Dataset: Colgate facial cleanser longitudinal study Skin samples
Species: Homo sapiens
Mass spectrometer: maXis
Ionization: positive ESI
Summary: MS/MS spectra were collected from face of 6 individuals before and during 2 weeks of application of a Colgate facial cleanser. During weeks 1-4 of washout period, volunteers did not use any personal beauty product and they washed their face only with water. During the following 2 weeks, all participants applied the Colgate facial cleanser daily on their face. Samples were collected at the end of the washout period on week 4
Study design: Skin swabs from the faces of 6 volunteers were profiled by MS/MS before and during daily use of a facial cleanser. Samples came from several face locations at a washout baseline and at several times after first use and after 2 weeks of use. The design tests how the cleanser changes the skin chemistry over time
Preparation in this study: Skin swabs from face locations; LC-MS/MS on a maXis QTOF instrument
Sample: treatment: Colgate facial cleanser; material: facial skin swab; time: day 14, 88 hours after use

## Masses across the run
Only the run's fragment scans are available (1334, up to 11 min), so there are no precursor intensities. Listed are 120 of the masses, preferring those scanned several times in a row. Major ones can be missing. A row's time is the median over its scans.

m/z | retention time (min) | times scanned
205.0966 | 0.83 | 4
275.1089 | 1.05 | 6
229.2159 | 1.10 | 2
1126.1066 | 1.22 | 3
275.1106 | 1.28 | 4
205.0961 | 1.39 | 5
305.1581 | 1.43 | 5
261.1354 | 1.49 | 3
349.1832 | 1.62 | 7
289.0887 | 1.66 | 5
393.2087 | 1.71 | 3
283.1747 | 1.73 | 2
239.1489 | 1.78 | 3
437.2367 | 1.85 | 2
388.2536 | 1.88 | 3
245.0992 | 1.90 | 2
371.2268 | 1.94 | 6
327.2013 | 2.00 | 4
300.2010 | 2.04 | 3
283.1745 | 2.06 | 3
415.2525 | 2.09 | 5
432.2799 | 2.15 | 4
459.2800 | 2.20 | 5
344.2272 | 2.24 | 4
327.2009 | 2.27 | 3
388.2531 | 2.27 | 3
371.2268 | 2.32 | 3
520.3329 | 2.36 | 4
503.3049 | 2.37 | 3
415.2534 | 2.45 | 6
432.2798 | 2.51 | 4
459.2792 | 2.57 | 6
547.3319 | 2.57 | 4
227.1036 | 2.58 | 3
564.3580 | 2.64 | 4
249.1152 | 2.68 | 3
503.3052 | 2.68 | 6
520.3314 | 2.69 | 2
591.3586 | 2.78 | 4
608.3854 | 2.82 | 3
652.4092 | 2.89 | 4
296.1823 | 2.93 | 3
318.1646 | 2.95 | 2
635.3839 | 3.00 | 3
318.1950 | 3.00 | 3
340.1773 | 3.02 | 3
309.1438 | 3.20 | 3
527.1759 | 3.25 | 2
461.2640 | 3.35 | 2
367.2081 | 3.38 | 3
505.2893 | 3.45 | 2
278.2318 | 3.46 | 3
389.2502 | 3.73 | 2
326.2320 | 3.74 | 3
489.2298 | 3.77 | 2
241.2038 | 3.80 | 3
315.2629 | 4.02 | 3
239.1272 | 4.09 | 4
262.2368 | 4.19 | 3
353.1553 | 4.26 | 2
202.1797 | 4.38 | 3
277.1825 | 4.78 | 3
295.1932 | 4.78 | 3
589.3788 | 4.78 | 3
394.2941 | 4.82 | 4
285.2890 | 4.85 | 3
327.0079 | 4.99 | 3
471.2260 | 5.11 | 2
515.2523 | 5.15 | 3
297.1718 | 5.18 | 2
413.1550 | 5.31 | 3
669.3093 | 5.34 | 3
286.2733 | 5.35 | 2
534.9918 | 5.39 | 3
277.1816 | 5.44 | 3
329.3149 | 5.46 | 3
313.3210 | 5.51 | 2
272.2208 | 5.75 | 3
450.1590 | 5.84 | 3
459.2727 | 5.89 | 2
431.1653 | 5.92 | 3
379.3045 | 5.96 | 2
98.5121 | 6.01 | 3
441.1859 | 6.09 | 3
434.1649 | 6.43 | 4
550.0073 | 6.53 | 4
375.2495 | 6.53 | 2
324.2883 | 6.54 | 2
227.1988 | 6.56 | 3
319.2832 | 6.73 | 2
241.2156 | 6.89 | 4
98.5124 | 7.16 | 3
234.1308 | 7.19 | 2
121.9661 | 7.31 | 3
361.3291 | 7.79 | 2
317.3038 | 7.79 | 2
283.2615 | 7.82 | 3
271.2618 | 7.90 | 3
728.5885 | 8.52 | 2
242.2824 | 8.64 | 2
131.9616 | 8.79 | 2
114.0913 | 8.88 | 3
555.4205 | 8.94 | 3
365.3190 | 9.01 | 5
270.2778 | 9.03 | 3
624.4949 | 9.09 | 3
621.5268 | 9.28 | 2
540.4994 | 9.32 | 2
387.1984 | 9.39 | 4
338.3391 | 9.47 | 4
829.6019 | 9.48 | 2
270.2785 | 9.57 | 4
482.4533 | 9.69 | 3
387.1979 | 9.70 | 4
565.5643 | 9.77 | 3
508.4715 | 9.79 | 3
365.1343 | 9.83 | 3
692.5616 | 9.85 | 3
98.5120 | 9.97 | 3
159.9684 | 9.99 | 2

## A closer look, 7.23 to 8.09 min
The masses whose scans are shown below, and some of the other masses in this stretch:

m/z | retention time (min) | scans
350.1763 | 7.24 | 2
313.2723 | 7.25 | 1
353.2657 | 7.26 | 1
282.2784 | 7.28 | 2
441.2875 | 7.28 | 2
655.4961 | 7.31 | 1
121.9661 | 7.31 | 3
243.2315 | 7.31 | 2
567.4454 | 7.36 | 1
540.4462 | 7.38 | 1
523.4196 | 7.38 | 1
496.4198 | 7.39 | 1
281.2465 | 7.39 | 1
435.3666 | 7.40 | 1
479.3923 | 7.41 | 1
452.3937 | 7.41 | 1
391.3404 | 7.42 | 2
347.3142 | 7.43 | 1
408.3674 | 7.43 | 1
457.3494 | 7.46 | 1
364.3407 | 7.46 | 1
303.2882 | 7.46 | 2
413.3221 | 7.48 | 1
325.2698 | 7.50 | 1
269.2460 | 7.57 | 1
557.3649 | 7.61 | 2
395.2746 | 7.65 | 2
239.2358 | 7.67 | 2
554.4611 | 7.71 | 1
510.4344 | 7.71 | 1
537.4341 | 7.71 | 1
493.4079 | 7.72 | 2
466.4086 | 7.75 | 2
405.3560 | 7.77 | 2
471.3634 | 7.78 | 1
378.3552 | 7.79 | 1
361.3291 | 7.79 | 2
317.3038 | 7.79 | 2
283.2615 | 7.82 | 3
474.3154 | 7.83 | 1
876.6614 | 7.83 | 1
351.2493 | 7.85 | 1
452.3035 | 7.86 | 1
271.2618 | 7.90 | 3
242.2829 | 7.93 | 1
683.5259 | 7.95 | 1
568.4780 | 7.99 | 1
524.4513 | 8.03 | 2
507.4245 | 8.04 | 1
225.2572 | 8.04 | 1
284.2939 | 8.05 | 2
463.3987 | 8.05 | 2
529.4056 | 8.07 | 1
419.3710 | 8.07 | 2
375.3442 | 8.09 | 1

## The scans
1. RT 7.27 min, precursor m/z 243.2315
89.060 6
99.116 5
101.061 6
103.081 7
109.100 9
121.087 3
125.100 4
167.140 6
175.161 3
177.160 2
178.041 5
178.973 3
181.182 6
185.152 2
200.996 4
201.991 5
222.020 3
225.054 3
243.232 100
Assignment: Ion formula probably C15H31O2+.

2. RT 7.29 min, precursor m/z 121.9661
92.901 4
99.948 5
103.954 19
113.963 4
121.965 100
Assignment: Reads as inorganic or metal-containing ion.

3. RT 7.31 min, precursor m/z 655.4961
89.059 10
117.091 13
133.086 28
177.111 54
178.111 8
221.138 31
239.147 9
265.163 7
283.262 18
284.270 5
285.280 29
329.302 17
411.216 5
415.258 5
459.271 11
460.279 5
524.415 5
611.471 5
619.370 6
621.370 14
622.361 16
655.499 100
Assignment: Ion C34H71O11+, likely [M+H]+ of C34H70O11; structure open.
Chance of each structure for C34H70O11 [M+H]+: 0.38 CCCCCCCCCCCCCCOCCOCCOCCOCCOCCOCCOCCOCCOCCOCCO; 0.03 CCCCCCCCCCCOCC(C)OCC(C)OCC(C)OCCOCCOCCOCCOCCOCCOCCO; 0.59 not listed
Assigned peaks: 89.059 C4H9O2+; 117.091 C6H13O2+; 133.086 C6H13O3+; 177.111 C8H17O4+; 221.138 C10H21O5+; 239.147 C10H23O6+; 265.163 C12H25O6+; 283.262 C18H35O2+; 285.280 C18H37O2+; 329.302 C20H41O3+; 611.471 C32H67O10+ loss of C2H4O; 655.499 C34H71O11+ precursor

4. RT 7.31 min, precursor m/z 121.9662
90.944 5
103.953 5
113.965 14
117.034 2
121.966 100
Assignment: Reads as inorganic or metal-containing ion. A better scan would help confirm this.

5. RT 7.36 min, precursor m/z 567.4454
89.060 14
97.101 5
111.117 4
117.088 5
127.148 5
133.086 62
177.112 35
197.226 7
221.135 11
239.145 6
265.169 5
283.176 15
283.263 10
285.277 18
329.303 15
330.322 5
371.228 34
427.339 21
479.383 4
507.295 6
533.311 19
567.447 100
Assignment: Ion C30H63O9+, likely [M+H]+ of C30H62O9; structure open.
Chance of each structure for C30H62O9 [M+H]+: 0.43 CCCCCCCCCCCCCCOCCOCCOCCOCCOCCOCCOCCOCCO; 0.57 not listed
Assigned peaks: 89.060 C4H9O2+; 97.101 C7H13+; 111.117 C8H15+; 127.148 C9H19+; 133.086 C6H13O3+; 177.112 C8H17O4+; 197.226 C14H29+; 239.145 C17H19O+; 283.176 C12H27O7+; 283.263 C18H35O2+; 285.277 C18H37O2+; 329.303 C20H41O3+; 371.228 C16H35O9+; 567.447 C30H63O9+ precursor

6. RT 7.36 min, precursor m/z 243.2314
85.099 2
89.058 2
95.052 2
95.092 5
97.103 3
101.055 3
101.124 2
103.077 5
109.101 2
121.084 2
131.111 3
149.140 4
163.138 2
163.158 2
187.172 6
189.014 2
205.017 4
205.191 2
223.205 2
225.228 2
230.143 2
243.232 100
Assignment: Ion C15H31O2+, likely [M+H]+ of C15H30O2; structure open.

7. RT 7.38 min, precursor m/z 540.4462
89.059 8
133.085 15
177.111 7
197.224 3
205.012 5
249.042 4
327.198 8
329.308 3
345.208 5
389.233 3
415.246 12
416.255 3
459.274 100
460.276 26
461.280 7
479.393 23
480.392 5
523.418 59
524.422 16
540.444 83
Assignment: Ion formula probably C28H62NO8+. A better scan would help confirm this.

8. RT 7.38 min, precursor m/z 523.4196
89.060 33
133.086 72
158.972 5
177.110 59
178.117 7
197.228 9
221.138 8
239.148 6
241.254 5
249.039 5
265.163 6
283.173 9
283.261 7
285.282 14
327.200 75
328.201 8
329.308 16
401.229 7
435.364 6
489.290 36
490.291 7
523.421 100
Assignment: Ion C28H59O8+, likely [M+H]+ of C28H58O8; structure open.
Chance of each structure for C28H58O8 [M+H]+: 0.45 CCCCCCCCCCCCCCOCCOCCOCCOCCOCCOCCOCCO; 0.55 not listed
Assigned peaks: 239.148 C10H23O6+; 241.254 C16H33O+; 265.163 C12H25O6+; 283.173 C12H27O7+; 283.261 C18H35O2+; 327.200 C14H31O8+; 435.364 C24H51O6+ loss of C4H8O2; 523.421 C28H59O8+ precursor

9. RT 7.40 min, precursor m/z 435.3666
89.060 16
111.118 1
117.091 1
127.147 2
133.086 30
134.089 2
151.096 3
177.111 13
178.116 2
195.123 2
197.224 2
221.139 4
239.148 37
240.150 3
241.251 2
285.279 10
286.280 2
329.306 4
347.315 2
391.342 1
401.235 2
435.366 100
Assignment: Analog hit: Laureth-5 | CCCCCCCCCCCCOCCOCCOCCOCCOCCO | [M+H]+ | delta +28.0313 | +C2H4. Ion C24H51O6+, neutral C24H50O6. Most simply C2H4 more (chain two carbons longer, or two methyls), position undetermined. Treat the relationship as a lead only.
Assigned peaks: 117.091 C6H13O2+; 127.147 C9H19+; 151.096 C6H15O4+; 195.123 C8H19O5+; 239.148 C10H23O6+; 435.366 C24H51O6+ precursor

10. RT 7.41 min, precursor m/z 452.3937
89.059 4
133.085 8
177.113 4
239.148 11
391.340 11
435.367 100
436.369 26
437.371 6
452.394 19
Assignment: Appears at about the same time as scan 9, and the two masses fit one molecule, C24H50O6, as [M+H]+ there and [M+NH4]+ here. Tentatively CCCCCCCCCCCCCCOCCOCCOCCOCCOCCO or a related isomer (C24H50O6, [M+NH4]+).
Assigned peaks: 239.148 C10H23O6+; 391.340 C22H47O5+ loss of C2H7NO; 435.367 C24H51O6+ loss of NH3; 452.394 C24H54NO6+ precursor

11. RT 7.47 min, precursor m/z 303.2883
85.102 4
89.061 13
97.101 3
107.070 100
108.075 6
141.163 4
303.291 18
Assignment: Tentatively 2-(2-tetradecoxyethoxy)ethanol, CCCCCCCCCCCCCCOCCOCCO or a related isomer (C18H38O3, [M+H]+).
Assigned peaks: 85.102 C6H13+; 107.070 C4H11O3+; 303.291 C18H39O3+ precursor

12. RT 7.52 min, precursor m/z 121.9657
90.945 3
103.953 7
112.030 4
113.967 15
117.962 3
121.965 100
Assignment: Probably not a sample metabolite as such: iron adduct ion, FeC2H5NNa+. A better scan would help confirm this.

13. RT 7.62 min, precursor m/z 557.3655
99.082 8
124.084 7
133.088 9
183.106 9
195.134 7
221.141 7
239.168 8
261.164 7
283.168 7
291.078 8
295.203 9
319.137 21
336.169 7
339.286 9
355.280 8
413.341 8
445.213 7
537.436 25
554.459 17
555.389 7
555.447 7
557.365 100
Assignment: The ion is C28H54NaO9+. A better scan would help confirm this.

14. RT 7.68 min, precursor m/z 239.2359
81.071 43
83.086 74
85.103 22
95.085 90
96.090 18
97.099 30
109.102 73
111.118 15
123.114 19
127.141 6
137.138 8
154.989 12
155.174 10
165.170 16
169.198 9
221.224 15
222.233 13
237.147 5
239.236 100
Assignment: Ion C16H31O+, likely [M+H-H2O]+ of C16H32O2; structure open. A better scan would help confirm this.
Chance of each structure for C16H32O2 [M+H-H2O]+: 0.42 Palmitic acid, CCCCCCCCCCCCCCCC(=O)O; 0.03 2,3-dimethyltetradecanoic acid, CCCCCCCCCCCC(C)C(C)C(=O)O; 0.55 not listed
Assigned peaks: 83.086 C6H11+; 95.085 C7H11+; 109.102 C8H13+; 239.236 C16H31O+ precursor

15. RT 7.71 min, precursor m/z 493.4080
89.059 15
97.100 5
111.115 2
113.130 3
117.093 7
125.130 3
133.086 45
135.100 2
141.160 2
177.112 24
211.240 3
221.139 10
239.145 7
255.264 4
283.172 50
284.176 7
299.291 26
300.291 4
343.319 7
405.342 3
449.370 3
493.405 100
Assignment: Ion formula probably C27H57O7+. A better scan would help confirm this.
Chance of each structure for C27H56O7 [M+H]+: 0.13 CCCCCCCCCCCCCCCOCCOCCOCCOCCOCCOCCO; 0.87 not listed
Assigned peaks: 97.100 C7H13+; 343.319 C21H43O3+; 493.405 C27H57O7+ precursor

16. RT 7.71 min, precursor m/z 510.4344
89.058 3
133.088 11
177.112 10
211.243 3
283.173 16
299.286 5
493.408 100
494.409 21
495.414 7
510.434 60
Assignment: Tentatively CCCCCCCCCCCCCCCOCCOCCOCCOCCOCCOCCO or a related isomer (C27H56O7, [M+NH4]+). Likely class: Organooxygen compounds.
Assigned peaks: 283.173 C12H27O7+; 493.408 C27H57O7+ loss of NH3; 510.434 C27H60NO7+ precursor

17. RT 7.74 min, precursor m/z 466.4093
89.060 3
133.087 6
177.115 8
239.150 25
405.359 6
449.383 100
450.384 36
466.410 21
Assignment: Tentatively CCCCCCCCCCCCCCCOCCOCCOCCOCCOCCO or a related isomer (C25H52O6, [M+NH4]+). Likely class: Organooxygen compounds.
Assigned peaks: 239.150 C10H23O6+; 405.359 C23H49O5+ loss of C2H7NO; 449.383 C25H53O6+ loss of NH3; 466.410 C25H56NO6+ precursor

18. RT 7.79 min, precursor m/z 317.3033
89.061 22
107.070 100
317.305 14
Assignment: Ion C19H41O3+, likely [M+H]+ of C19H40O3; structure open.
Chance of each structure for C19H40O3 [M+H]+: 0.50 2-(2-pentadecoxyethoxy)ethanol, CCCCCCCCCCCCCCCOCCOCCO; 0.04 2-[2-(3,7,11-trimethyldodecoxy)ethoxy]ethanol, CC(C)CCCC(C)CCCC(C)CCOCCOCCO; 0.46 not listed
Assigned peaks: 107.070 C4H11O3+; 317.305 C19H41O3+ precursor

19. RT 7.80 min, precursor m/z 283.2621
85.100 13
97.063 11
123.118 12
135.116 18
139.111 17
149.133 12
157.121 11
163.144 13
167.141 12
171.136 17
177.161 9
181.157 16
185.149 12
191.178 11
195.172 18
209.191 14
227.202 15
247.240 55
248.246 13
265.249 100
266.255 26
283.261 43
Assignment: The ion is C18H35O2+. A better scan would help confirm this.

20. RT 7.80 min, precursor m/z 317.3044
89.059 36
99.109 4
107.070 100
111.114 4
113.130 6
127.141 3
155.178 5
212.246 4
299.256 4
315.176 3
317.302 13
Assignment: Ion formula probably C19H41O3+. A better scan would help confirm this.
Chance of each structure for C19H40O3 [M+H]+: 0.09 2-methoxy-3-pentadecoxypropan-1-ol, CCCCCCCCCCCCCCCOCC(CO)OC; 0.05 2-(2-pentadecoxyethoxy)ethanol, CCCCCCCCCCCCCCCOCCOCCO; 0.86 not listed
Assigned peaks: 107.070 C4H11O3+; 155.178 C11H23+; 317.302 C19H41O3+ precursor

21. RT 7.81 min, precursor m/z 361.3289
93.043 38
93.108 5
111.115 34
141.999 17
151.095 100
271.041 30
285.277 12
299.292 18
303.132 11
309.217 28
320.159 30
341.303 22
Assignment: Ion formula probably C21H45O4+. A better scan would help confirm this. Much of the strong signal is not assigned to this ion.

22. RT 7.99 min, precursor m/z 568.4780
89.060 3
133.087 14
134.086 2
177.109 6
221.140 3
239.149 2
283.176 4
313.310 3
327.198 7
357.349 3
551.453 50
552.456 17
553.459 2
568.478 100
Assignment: The ion is C30H66NO8+.
Assigned peaks: 239.149 C10H23O6+; 283.176 C12H27O7+; 551.453 C30H63O8+ loss of NH3; 568.478 C30H66NO8+ precursor

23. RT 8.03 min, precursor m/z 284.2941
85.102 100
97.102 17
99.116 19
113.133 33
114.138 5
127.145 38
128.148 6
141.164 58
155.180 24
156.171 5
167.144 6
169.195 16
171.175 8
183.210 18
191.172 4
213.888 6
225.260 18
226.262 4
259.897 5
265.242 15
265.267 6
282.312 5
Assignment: The ion is C18H38NO+.
Assigned peaks: 85.102 C6H13+; 97.102 C7H13+; 99.116 C7H15+; 113.133 C8H17+; 141.164 C10H21+; 155.180 C11H23+; 169.195 C12H25+; 171.175 C11H23O+; 183.210 C13H27+

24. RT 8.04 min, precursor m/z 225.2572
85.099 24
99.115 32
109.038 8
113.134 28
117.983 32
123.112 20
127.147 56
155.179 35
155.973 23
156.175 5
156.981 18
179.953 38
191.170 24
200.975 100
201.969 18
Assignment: Ion formula probably C16H33+. Much of the strong signal is not assigned to this ion.

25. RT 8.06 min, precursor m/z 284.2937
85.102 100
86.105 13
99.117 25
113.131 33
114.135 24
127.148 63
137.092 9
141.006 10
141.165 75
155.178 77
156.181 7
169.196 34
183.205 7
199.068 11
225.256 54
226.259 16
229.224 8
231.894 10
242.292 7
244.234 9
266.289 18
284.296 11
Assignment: The ion is C18H38NO+.
Assigned peaks: 85.102 C6H13+; 99.117 C7H15+; 113.131 C8H17+; 127.148 C9H19+; 141.165 C10H21+; 155.178 C11H23+; 169.196 C12H25+; 225.256 C16H33+ loss of C2H5NO; 284.296 C18H38NO+ precursor

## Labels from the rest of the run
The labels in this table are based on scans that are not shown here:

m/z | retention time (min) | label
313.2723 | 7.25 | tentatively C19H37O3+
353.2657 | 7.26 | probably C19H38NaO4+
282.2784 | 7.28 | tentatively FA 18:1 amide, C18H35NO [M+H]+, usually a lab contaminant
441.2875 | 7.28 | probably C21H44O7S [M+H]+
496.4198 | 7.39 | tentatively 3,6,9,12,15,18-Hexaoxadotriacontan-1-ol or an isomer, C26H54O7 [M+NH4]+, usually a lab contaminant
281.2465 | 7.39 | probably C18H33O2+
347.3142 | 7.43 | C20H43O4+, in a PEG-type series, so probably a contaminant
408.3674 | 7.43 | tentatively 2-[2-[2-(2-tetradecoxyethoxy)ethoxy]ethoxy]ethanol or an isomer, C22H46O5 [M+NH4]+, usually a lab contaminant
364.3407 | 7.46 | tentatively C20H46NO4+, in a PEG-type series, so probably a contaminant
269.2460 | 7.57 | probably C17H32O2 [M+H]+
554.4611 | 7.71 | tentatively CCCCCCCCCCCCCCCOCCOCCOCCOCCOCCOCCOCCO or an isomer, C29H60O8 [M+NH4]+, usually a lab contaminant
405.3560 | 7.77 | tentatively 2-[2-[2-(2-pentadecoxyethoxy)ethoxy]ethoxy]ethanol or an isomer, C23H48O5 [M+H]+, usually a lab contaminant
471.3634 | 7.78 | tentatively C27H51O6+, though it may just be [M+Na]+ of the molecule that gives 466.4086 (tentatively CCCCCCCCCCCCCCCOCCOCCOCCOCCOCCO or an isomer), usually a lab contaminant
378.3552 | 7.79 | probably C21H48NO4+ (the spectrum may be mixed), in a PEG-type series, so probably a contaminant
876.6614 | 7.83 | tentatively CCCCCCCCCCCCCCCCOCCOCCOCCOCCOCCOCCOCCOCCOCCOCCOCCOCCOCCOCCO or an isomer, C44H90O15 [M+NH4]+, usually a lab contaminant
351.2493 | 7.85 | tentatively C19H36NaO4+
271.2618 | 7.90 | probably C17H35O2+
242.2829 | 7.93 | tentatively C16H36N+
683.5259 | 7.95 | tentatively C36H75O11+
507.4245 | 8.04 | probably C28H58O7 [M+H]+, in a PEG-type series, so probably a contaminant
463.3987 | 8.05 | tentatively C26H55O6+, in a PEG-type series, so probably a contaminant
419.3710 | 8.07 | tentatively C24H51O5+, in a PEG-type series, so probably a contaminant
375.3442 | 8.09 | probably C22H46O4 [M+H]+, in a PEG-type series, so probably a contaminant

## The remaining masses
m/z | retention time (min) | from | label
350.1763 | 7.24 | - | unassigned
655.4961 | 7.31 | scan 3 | probably C34H70O11 [M+H]+
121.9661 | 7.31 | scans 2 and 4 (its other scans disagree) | probably an inorganic or metal-containing ion
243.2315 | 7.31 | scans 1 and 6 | probably C15H30O2 [M+H]+
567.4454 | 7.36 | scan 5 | probably C30H62O9 [M+H]+, in a PEG-type series, so probably a contaminant
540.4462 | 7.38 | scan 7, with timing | probably [M+NH4]+ of the molecule that gives 523.4196 (C28H58O8), in a PEG-type series, so probably a contaminant
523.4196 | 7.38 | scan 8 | probably C28H58O8 [M+H]+, in a PEG-type series, so probably a contaminant
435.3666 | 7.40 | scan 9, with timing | probably [M+H]+ of the molecule that gives 452.3937 (tentatively CCCCCCCCCCCCCCOCCOCCOCCOCCOCCO or an isomer), usually a lab contaminant
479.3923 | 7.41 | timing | probably [M+H]+ of the molecule that gives 496.4198 (tentatively 3,6,9,12,15,18-Hexaoxadotriacontan-1-ol or an isomer), usually a lab contaminant
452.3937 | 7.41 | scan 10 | tentatively CCCCCCCCCCCCCCOCCOCCOCCOCCOCCO or an isomer, C24H50O6 [M+NH4]+, usually a lab contaminant
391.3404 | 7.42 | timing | probably [M+H]+ of the molecule that gives 408.3674 (C22H46O5), usually a lab contaminant
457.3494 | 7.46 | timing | probably [M+Na]+ of the molecule that gives 452.3937 (tentatively CCCCCCCCCCCCCCOCCOCCOCCOCCOCCO or an isomer), usually a lab contaminant
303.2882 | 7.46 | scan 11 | tentatively 2-(2-tetradecoxyethoxy)ethanol or an isomer, C18H38O3 [M+H]+, usually a lab contaminant
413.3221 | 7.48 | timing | probably [M+Na]+ of the molecule that gives 408.3674 (C22H46O5), usually a lab contaminant
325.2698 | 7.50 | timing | probably [M+Na]+ of the molecule that gives 303.2882 (tentatively 2-(2-tetradecoxyethoxy)ethanol or an isomer), usually a lab contaminant
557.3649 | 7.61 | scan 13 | probably C28H54NaO9+
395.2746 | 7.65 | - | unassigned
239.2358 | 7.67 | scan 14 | probably C16H32O2 [M+H-H2O]+
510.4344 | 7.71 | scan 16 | tentatively CCCCCCCCCCCCCCCOCCOCCOCCOCCOCCOCCO or an isomer, C27H56O7 [M+NH4]+, usually a lab contaminant
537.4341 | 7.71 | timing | probably [M+H]+ of the molecule that gives 554.4611 (tentatively CCCCCCCCCCCCCCCOCCOCCOCCOCCOCCOCCOCCO or an isomer), usually a lab contaminant
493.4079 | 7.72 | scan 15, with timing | probably [M+H]+ of the molecule that gives 510.4344 (tentatively CCCCCCCCCCCCCCCOCCOCCOCCOCCOCCOCCO or an isomer), usually a lab contaminant
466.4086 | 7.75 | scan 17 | tentatively CCCCCCCCCCCCCCCOCCOCCOCCOCCOCCO or an isomer, C25H52O6 [M+NH4]+, usually a lab contaminant
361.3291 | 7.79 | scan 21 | tentatively C21H45O4+ (the spectrum may be mixed)
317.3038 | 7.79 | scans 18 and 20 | probably C19H40O3 [M+H]+
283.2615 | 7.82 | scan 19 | probably C18H35O2+
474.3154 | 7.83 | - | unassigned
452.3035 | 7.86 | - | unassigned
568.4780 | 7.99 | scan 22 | C30H66NO8+
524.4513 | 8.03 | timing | probably [M+NH4]+ of the molecule that gives 507.4245 (C28H58O7), in a PEG-type series, so probably a contaminant
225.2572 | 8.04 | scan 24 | tentatively C16H33+ (the spectrum may be mixed)
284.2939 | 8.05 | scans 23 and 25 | C18H38NO+
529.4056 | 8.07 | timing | probably [M+Na]+ of the molecule that gives 507.4245 (C28H58O7), in a PEG-type series, so probably a contaminant

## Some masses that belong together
- At 7.38 min, 2 masses probably come from one molecule, C28H58O8, in a PEG-type series, so probably a contaminant: 523.4196 [M+H]+ and 540.4462 [M+NH4]+.
- At 7.39 min, 2 masses probably come from one molecule, tentatively 3,6,9,12,15,18-Hexaoxadotriacontan-1-ol or an isomer (C26H54O7), usually a lab contaminant: 496.4198 [M+NH4]+ and 479.3923 [M+H]+.
- At 7.41 min, 3 masses probably come from one molecule, tentatively CCCCCCCCCCCCCCOCCOCCOCCOCCOCCO or an isomer (C24H50O6), usually a lab contaminant: 452.3937 [M+NH4]+, 435.3666 [M+H]+ and 457.3494 [M+Na]+.
- At 7.43 min, 3 masses probably come from one molecule, tentatively 2-[2-[2-(2-tetradecoxyethoxy)ethoxy]ethoxy]ethanol or an isomer (C22H46O5), usually a lab contaminant: 408.3674 [M+NH4]+, 391.3404 [M+H]+ and 413.3221 [M+Na]+.
- At 7.46 min, 2 masses probably come from one molecule, tentatively 2-(2-tetradecoxyethoxy)ethanol or an isomer (C18H38O3), usually a lab contaminant: 303.2882 [M+H]+ and 325.2698 [M+Na]+.
- At 7.71 min, 2 masses probably come from one molecule, tentatively CCCCCCCCCCCCCCCOCCOCCOCCOCCOCCOCCOCCO or an isomer (C29H60O8), usually a lab contaminant: 554.4611 [M+NH4]+ and 537.4341 [M+H]+.
- At 7.71 min, 2 masses probably come from one molecule, tentatively CCCCCCCCCCCCCCCOCCOCCOCCOCCOCCOCCO or an isomer (C27H56O7), usually a lab contaminant: 510.4344 [M+NH4]+ and 493.4079 [M+H]+.
- At 8.04 min, 3 masses probably come from one molecule, C28H58O7, in a PEG-type series, so probably a contaminant: 507.4245 [M+H]+, 529.4056 [M+Na]+ and 524.4513 [M+NH4]+.